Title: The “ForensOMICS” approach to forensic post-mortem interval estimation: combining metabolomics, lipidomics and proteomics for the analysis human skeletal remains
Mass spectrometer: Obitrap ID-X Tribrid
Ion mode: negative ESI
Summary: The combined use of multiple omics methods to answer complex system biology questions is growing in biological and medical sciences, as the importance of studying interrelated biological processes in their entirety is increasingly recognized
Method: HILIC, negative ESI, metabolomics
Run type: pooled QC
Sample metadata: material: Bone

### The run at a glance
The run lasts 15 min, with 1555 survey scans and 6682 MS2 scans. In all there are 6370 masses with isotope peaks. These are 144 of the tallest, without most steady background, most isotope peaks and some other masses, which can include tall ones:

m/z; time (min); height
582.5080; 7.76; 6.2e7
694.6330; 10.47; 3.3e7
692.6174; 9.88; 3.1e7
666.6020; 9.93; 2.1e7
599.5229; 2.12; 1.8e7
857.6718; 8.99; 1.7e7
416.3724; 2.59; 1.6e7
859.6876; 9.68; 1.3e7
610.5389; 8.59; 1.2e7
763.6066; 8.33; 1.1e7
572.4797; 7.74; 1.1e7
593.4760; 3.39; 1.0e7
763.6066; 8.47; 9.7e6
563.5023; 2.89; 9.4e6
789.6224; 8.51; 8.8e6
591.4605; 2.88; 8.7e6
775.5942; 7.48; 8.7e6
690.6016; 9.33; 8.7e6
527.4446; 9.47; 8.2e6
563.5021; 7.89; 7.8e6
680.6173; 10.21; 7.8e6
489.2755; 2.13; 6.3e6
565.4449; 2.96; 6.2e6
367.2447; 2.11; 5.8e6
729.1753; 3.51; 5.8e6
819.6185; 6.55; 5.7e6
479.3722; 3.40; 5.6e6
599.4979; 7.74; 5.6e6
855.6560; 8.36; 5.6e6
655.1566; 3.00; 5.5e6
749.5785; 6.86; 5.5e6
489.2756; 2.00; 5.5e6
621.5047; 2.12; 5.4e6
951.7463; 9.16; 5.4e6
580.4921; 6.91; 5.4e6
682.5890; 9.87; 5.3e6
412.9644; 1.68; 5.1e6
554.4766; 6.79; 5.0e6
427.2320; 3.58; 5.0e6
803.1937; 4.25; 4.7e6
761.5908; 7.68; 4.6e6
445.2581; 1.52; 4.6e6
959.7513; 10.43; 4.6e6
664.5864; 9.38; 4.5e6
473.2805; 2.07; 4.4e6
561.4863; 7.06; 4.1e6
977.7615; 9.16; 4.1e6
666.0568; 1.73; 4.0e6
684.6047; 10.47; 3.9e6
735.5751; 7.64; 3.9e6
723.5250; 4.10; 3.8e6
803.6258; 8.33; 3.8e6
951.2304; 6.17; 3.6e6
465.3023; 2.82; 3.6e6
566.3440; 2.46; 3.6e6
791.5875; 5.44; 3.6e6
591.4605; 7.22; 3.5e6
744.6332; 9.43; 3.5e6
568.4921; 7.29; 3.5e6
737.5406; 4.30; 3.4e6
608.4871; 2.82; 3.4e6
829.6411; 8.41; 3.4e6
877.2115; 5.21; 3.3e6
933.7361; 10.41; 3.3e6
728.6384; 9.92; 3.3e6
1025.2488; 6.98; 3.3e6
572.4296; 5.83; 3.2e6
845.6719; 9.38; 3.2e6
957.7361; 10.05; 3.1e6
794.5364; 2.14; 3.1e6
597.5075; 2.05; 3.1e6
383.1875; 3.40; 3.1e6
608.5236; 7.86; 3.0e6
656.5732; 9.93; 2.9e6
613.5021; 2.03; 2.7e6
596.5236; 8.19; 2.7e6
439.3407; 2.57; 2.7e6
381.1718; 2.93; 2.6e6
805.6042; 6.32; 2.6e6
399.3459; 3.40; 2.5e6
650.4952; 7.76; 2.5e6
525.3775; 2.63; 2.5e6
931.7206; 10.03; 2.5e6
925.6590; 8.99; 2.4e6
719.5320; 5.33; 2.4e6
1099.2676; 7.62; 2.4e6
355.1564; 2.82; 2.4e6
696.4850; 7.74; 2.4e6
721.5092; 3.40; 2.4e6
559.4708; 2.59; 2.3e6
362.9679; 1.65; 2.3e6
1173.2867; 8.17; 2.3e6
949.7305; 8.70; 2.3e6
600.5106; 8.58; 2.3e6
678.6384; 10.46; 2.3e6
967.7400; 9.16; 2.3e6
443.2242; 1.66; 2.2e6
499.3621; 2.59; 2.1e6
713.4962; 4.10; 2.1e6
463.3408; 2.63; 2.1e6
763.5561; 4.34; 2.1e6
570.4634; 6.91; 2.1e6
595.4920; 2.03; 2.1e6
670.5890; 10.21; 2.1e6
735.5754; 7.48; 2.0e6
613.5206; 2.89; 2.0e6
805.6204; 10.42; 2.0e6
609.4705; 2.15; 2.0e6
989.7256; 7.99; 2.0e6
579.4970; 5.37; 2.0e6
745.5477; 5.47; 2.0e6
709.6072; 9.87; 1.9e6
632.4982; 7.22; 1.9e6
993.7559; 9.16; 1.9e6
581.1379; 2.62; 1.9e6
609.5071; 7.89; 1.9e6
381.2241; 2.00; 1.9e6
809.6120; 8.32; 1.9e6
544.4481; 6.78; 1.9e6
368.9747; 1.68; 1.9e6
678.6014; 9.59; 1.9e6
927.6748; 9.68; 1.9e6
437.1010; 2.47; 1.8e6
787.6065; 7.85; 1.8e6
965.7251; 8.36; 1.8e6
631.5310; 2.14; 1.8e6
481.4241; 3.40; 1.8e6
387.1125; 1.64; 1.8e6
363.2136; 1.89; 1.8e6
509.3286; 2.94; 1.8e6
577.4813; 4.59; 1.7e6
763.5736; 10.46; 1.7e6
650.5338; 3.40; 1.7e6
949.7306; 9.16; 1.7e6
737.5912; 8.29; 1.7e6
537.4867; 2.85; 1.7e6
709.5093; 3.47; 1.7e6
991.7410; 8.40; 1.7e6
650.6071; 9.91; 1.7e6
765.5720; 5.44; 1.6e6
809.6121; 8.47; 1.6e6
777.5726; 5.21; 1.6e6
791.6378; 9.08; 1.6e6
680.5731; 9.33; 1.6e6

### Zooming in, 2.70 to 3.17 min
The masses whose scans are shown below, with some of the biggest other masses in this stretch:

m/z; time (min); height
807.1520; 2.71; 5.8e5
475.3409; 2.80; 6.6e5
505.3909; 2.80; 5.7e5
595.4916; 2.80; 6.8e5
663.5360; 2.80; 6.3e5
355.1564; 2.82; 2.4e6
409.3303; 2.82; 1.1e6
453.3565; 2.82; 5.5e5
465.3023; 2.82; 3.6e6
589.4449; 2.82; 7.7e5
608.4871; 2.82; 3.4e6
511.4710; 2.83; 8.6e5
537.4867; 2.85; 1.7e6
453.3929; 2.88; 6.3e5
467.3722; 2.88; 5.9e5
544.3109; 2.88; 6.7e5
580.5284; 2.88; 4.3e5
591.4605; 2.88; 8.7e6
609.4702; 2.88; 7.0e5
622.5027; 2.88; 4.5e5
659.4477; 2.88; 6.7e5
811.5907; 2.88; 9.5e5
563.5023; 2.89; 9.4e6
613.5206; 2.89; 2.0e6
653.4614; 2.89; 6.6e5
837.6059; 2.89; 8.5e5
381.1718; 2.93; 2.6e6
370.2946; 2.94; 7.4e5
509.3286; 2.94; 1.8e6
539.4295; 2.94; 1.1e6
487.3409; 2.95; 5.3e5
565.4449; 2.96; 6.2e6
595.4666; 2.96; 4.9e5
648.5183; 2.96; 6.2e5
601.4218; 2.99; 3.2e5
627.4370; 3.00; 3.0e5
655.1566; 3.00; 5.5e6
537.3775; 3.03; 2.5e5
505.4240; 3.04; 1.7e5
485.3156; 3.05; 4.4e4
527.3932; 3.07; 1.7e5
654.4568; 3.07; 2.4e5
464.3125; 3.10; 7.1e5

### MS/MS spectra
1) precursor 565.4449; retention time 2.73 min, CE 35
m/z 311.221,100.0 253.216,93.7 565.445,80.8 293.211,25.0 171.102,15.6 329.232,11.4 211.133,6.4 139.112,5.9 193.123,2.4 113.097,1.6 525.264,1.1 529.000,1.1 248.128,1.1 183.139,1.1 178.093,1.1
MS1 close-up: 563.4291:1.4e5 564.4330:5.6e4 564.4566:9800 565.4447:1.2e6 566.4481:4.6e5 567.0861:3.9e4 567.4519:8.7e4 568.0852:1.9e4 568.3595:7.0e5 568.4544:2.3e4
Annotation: The ion is C34H61O6-. Estimated probability 0.98.
Annotated peaks:
565.445 = C34H61O6- (precursor)
329.232 = C18H33O5-
311.221 = C18H31O4-
293.211 = C18H29O3-
253.216 = C16H29O2-
211.133 = C12H19O3-
171.102 = C9H15O3-
139.112 = C9H15O-

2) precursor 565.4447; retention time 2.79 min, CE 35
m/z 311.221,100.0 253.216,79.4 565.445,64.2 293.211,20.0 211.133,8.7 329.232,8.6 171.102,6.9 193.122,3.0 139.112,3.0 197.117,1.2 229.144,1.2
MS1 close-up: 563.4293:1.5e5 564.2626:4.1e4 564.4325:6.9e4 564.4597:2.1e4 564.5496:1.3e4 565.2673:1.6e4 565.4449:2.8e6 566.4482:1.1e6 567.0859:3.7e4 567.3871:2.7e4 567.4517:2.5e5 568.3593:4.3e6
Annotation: The ion is C34H61O6-. Estimated probability 0.98.
Annotated peaks:
565.445 = C34H61O6- (precursor)
329.232 = C18H33O5-
311.221 = C18H31O4-
293.211 = C18H29O3-
253.216 = C16H29O2-
211.133 = C12H19O3-
171.102 = C9H15O3-

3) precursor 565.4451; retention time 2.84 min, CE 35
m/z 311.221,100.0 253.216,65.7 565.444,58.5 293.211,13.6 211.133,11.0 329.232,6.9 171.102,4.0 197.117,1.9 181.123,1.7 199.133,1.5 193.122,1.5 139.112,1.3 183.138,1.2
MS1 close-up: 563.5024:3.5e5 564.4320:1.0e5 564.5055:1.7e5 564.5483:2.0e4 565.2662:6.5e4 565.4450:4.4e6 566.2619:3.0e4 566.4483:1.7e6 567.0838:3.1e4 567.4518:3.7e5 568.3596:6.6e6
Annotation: The ion is C34H61O6-. Estimated probability 0.98.
Annotated peaks:
565.444 = C34H61O6- (precursor)
329.232 = C18H33O5-
311.221 = C18H31O4-
293.211 = C18H29O3-
253.216 = C16H29O2-
211.133 = C12H19O3-

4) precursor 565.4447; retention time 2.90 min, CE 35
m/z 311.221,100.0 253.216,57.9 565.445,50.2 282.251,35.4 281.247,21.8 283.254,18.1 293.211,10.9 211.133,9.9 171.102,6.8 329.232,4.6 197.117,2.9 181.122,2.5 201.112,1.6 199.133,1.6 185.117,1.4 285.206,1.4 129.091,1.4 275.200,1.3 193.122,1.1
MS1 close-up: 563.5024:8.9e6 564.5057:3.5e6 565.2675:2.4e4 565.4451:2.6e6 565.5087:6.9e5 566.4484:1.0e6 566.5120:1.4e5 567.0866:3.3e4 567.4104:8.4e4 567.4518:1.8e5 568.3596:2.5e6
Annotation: The ion is C34H61O6-. Estimated probability 0.98. Likely class: Fatty Acyls.
Annotated peaks:
565.445 = C34H61O6- (precursor)
329.232 = C18H33O5-
311.221 = C18H31O4-
293.211 = C18H29O3-
281.247 = C18H33O2-
253.216 = C16H29O2-
211.133 = C12H19O3-
171.102 = C9H15O3-

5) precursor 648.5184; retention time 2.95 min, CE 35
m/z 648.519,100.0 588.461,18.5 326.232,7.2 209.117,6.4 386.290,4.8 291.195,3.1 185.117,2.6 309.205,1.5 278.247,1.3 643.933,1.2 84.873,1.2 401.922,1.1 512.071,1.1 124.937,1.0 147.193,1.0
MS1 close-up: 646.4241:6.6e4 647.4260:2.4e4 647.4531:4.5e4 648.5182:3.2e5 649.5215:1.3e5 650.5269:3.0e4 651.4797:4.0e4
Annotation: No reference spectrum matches. Tentative formulas, best first: C39H70NO6-, score 0.70. Top candidate: [M-H]- of C39H71NO6. If C39H70NO6-: fragments: 588.461 C36H62NO5-, 386.290 C21H40NO5-, 326.232 C18H32NO4-, 309.205 C18H29O4-, 291.195 C18H27O3-, 278.247 C18H32NO-, 209.117 C12H17O3-, 185.117 C10H17O3-.

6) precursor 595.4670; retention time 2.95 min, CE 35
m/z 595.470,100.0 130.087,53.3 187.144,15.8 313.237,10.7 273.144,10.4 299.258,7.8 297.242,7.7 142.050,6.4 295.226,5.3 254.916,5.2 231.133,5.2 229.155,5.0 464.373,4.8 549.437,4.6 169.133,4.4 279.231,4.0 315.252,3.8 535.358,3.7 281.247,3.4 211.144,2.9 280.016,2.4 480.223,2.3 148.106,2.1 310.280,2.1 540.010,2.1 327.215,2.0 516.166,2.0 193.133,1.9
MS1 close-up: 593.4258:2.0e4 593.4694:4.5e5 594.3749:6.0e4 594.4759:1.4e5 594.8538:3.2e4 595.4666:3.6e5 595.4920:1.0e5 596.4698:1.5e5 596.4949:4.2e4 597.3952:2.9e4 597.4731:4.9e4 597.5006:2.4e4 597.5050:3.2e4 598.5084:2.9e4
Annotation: Tentative composition C34H63N2O6-. Estimated probability 0.76.
Annotated peaks:
595.470 = C34H63N2O6- (precursor)
464.373 = C28H50NO4-
315.252 = C18H35O4-
313.237 = C18H33O4-
299.258 = C18H35O3-
297.242 = C18H33O3-
295.226 = C18H31O3-
281.247 = C18H33O2-
279.231 = C18H31O2-
273.144 = C12H21N2O5-
231.133 = C10H19N2O4-
229.155 = C11H21N2O3-
211.144 = C11H19N2O2-
187.144 = C9H19N2O2-
169.133 = C9H17N2O-
142.050 = C6H8NO3-
130.087 = C6H12NO2-

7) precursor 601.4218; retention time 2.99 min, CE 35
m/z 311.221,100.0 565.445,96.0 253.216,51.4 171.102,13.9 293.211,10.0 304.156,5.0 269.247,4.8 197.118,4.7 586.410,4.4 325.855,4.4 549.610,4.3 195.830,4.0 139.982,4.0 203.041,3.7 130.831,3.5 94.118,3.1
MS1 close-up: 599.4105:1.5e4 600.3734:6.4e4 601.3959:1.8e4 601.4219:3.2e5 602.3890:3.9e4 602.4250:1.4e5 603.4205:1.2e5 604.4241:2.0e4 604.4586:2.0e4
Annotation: Tentative composition C34H62ClO6-. Estimated probability 0.54.
Annotated peaks:
565.445 = C34H61O6- (HCl lost)
311.221 = C18H31O4-
293.211 = C18H29O3-
269.247 = C17H33O2-
253.216 = C16H29O2-
197.118 = C11H17O3-
171.102 = C9H15O3-

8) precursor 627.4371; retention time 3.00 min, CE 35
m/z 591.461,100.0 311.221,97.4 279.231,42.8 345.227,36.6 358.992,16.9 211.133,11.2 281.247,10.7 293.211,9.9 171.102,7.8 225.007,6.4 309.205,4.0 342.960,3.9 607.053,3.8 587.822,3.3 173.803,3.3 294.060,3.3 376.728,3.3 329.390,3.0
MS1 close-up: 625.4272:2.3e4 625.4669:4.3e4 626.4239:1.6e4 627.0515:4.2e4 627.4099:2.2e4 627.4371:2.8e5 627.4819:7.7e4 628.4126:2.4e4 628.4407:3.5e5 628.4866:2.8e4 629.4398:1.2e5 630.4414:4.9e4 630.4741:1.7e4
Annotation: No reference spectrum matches. Formula: undetermined. Mass differences fit HCl to 591.461.

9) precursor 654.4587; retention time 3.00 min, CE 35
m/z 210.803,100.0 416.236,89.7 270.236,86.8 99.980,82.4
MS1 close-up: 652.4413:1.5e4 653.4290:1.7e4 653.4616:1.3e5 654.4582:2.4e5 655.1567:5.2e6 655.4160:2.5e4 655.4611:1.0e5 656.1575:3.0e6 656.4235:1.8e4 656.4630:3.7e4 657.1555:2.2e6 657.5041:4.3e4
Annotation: Tentative composition C37H65O9-. The selected precursor is its M+1 isotope peak.

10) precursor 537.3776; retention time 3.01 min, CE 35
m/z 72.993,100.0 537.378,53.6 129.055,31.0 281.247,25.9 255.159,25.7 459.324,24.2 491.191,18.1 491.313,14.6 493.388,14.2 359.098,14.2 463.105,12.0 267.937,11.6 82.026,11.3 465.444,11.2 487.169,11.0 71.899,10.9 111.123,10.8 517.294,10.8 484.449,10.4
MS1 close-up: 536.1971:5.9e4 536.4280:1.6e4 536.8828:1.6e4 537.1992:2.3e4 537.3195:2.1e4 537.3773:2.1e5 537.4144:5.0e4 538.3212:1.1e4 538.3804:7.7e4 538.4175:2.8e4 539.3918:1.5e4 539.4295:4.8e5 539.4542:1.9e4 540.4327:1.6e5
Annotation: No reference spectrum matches. Formula: undetermined. Mass differences fit CO2 to 493.388.

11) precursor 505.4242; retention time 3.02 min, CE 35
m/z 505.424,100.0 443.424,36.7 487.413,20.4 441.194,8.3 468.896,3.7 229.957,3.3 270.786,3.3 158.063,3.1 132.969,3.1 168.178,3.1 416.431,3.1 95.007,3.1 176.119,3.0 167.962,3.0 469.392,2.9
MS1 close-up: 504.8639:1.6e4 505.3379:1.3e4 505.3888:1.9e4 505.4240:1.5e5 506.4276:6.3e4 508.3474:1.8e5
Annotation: Tentative composition C32H57O4-. A better scan would help confirm this. Estimated probability 0.84.
Annotated peaks:
505.424 = C32H57O4- (precursor)
487.413 = C32H55O3- (H2O lost)
443.424 = C31H55O- (CH2O3 lost)

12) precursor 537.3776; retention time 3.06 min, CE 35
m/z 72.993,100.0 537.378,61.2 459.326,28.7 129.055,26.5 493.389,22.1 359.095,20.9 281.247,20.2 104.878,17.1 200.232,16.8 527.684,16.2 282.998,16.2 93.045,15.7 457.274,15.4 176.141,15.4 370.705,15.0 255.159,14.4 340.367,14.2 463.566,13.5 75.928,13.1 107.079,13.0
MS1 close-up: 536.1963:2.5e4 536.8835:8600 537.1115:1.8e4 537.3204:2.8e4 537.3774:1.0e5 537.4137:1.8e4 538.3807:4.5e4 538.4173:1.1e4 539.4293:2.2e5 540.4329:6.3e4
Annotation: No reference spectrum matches. Formula: undetermined. Mass differences fit CO2 to 493.389, C6H6 to 459.326.

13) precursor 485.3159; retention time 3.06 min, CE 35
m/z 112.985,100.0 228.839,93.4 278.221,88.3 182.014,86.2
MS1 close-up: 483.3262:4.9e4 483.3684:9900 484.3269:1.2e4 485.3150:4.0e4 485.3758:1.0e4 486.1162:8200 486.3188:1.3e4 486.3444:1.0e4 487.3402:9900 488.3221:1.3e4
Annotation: The ion is C32H41N2O2-. A better scan would help confirm this. Much of the strong signal is not assigned to this ion.

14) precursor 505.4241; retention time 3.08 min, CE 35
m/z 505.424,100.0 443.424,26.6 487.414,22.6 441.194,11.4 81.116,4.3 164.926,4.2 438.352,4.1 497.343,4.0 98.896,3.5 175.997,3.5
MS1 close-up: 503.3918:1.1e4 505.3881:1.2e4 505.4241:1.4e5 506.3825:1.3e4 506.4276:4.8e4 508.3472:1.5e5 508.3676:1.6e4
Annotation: Tentative composition C32H57O4-. A better scan would help confirm this. Estimated probability 0.84.
Annotated peaks:
505.424 = C32H57O4- (precursor)
487.414 = C32H55O3- (H2O lost)
443.424 = C31H55O- (CH2O3 lost)

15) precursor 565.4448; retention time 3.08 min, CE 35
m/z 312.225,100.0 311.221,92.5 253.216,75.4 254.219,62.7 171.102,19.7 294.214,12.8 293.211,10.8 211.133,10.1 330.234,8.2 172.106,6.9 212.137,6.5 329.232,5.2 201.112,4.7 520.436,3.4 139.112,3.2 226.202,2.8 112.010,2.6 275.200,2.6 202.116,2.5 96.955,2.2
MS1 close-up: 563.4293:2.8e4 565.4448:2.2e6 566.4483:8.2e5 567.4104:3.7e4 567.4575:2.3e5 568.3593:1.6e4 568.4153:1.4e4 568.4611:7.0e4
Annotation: Tentative composition C34H61O6-. Estimated probability 0.63.
Annotated peaks:
329.232 = C18H33O5-
311.221 = C18H31O4-
293.211 = C18H29O3-
253.216 = C16H29O2-
211.133 = C12H19O3-
201.112 = C10H17O4-
171.102 = C9H15O3-

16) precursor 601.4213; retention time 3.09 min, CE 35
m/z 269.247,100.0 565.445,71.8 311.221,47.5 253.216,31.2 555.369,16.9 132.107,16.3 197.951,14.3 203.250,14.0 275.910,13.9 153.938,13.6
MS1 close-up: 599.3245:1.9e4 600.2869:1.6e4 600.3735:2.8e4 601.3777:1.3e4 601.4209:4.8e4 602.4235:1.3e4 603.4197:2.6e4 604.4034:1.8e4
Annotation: Ion C34H62ClO6-, likely [M+Cl]- of C34H62O6; structure open. Another ion of the same compound would help confirm this. Estimated probability 0.90.
Annotated peaks:
565.445 = C34H61O6- (HCl lost)
311.221 = C18H31O4-
269.247 = C17H33O2-
253.216 = C16H29O2-

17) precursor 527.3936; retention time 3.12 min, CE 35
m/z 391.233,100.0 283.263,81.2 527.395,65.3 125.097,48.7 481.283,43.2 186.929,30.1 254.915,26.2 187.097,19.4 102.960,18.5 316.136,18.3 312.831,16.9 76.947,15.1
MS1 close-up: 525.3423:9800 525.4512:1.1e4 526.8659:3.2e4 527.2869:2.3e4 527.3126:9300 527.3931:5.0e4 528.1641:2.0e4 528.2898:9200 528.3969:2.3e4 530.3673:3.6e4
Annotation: The ion is C30H55O7-. A better scan would help confirm this. Much of the strong signal is not assigned to this ion. The spectrum may be mixed.

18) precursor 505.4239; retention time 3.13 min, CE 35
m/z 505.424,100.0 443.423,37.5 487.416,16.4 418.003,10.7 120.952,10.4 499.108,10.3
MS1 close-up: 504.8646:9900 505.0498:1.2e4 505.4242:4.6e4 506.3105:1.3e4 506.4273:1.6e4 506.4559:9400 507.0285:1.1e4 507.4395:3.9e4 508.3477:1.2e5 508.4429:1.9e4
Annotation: Tentative composition C32H57O4-. Estimated probability 0.88.
Annotated peaks:
505.424 = C32H57O4- (precursor)
487.416 = C32H55O3- (H2O lost)
443.423 = C31H55O- (CH2O3 lost)

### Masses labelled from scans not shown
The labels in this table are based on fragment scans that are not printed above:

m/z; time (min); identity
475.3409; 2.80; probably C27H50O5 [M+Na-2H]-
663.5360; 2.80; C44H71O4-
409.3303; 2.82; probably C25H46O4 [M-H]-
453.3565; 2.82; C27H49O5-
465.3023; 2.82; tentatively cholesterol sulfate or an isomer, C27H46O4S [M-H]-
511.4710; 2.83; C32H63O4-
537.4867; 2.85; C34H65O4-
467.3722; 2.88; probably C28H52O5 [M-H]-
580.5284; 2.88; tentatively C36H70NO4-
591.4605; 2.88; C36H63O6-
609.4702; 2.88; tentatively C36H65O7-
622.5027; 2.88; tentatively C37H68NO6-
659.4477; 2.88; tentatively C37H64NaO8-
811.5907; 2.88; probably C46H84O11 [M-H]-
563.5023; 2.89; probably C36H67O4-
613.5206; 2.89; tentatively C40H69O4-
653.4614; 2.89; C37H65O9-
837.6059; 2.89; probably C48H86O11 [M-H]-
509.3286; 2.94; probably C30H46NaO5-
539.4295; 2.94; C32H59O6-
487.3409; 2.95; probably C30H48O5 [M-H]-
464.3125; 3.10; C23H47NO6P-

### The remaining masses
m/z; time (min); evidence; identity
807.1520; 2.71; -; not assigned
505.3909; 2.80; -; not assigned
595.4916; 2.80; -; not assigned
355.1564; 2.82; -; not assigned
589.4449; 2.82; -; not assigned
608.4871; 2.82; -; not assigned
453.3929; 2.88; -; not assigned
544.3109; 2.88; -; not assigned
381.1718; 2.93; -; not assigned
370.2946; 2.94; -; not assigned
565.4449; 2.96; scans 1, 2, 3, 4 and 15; C34H61O6-
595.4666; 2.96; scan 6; tentatively C34H63N2O6-
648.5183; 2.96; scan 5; not assigned
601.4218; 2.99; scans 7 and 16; probably C34H62O6 [M+Cl]-
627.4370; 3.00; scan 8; not assigned
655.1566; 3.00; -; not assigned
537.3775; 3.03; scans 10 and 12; not assigned
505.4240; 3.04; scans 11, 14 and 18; tentatively C32H57O4-
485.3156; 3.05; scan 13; probably C32H41N2O2- (the spectrum may be mixed)
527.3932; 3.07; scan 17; probably C30H55O7- (the spectrum may be mixed)
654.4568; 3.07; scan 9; perhaps an isotope peak of C37H65O9-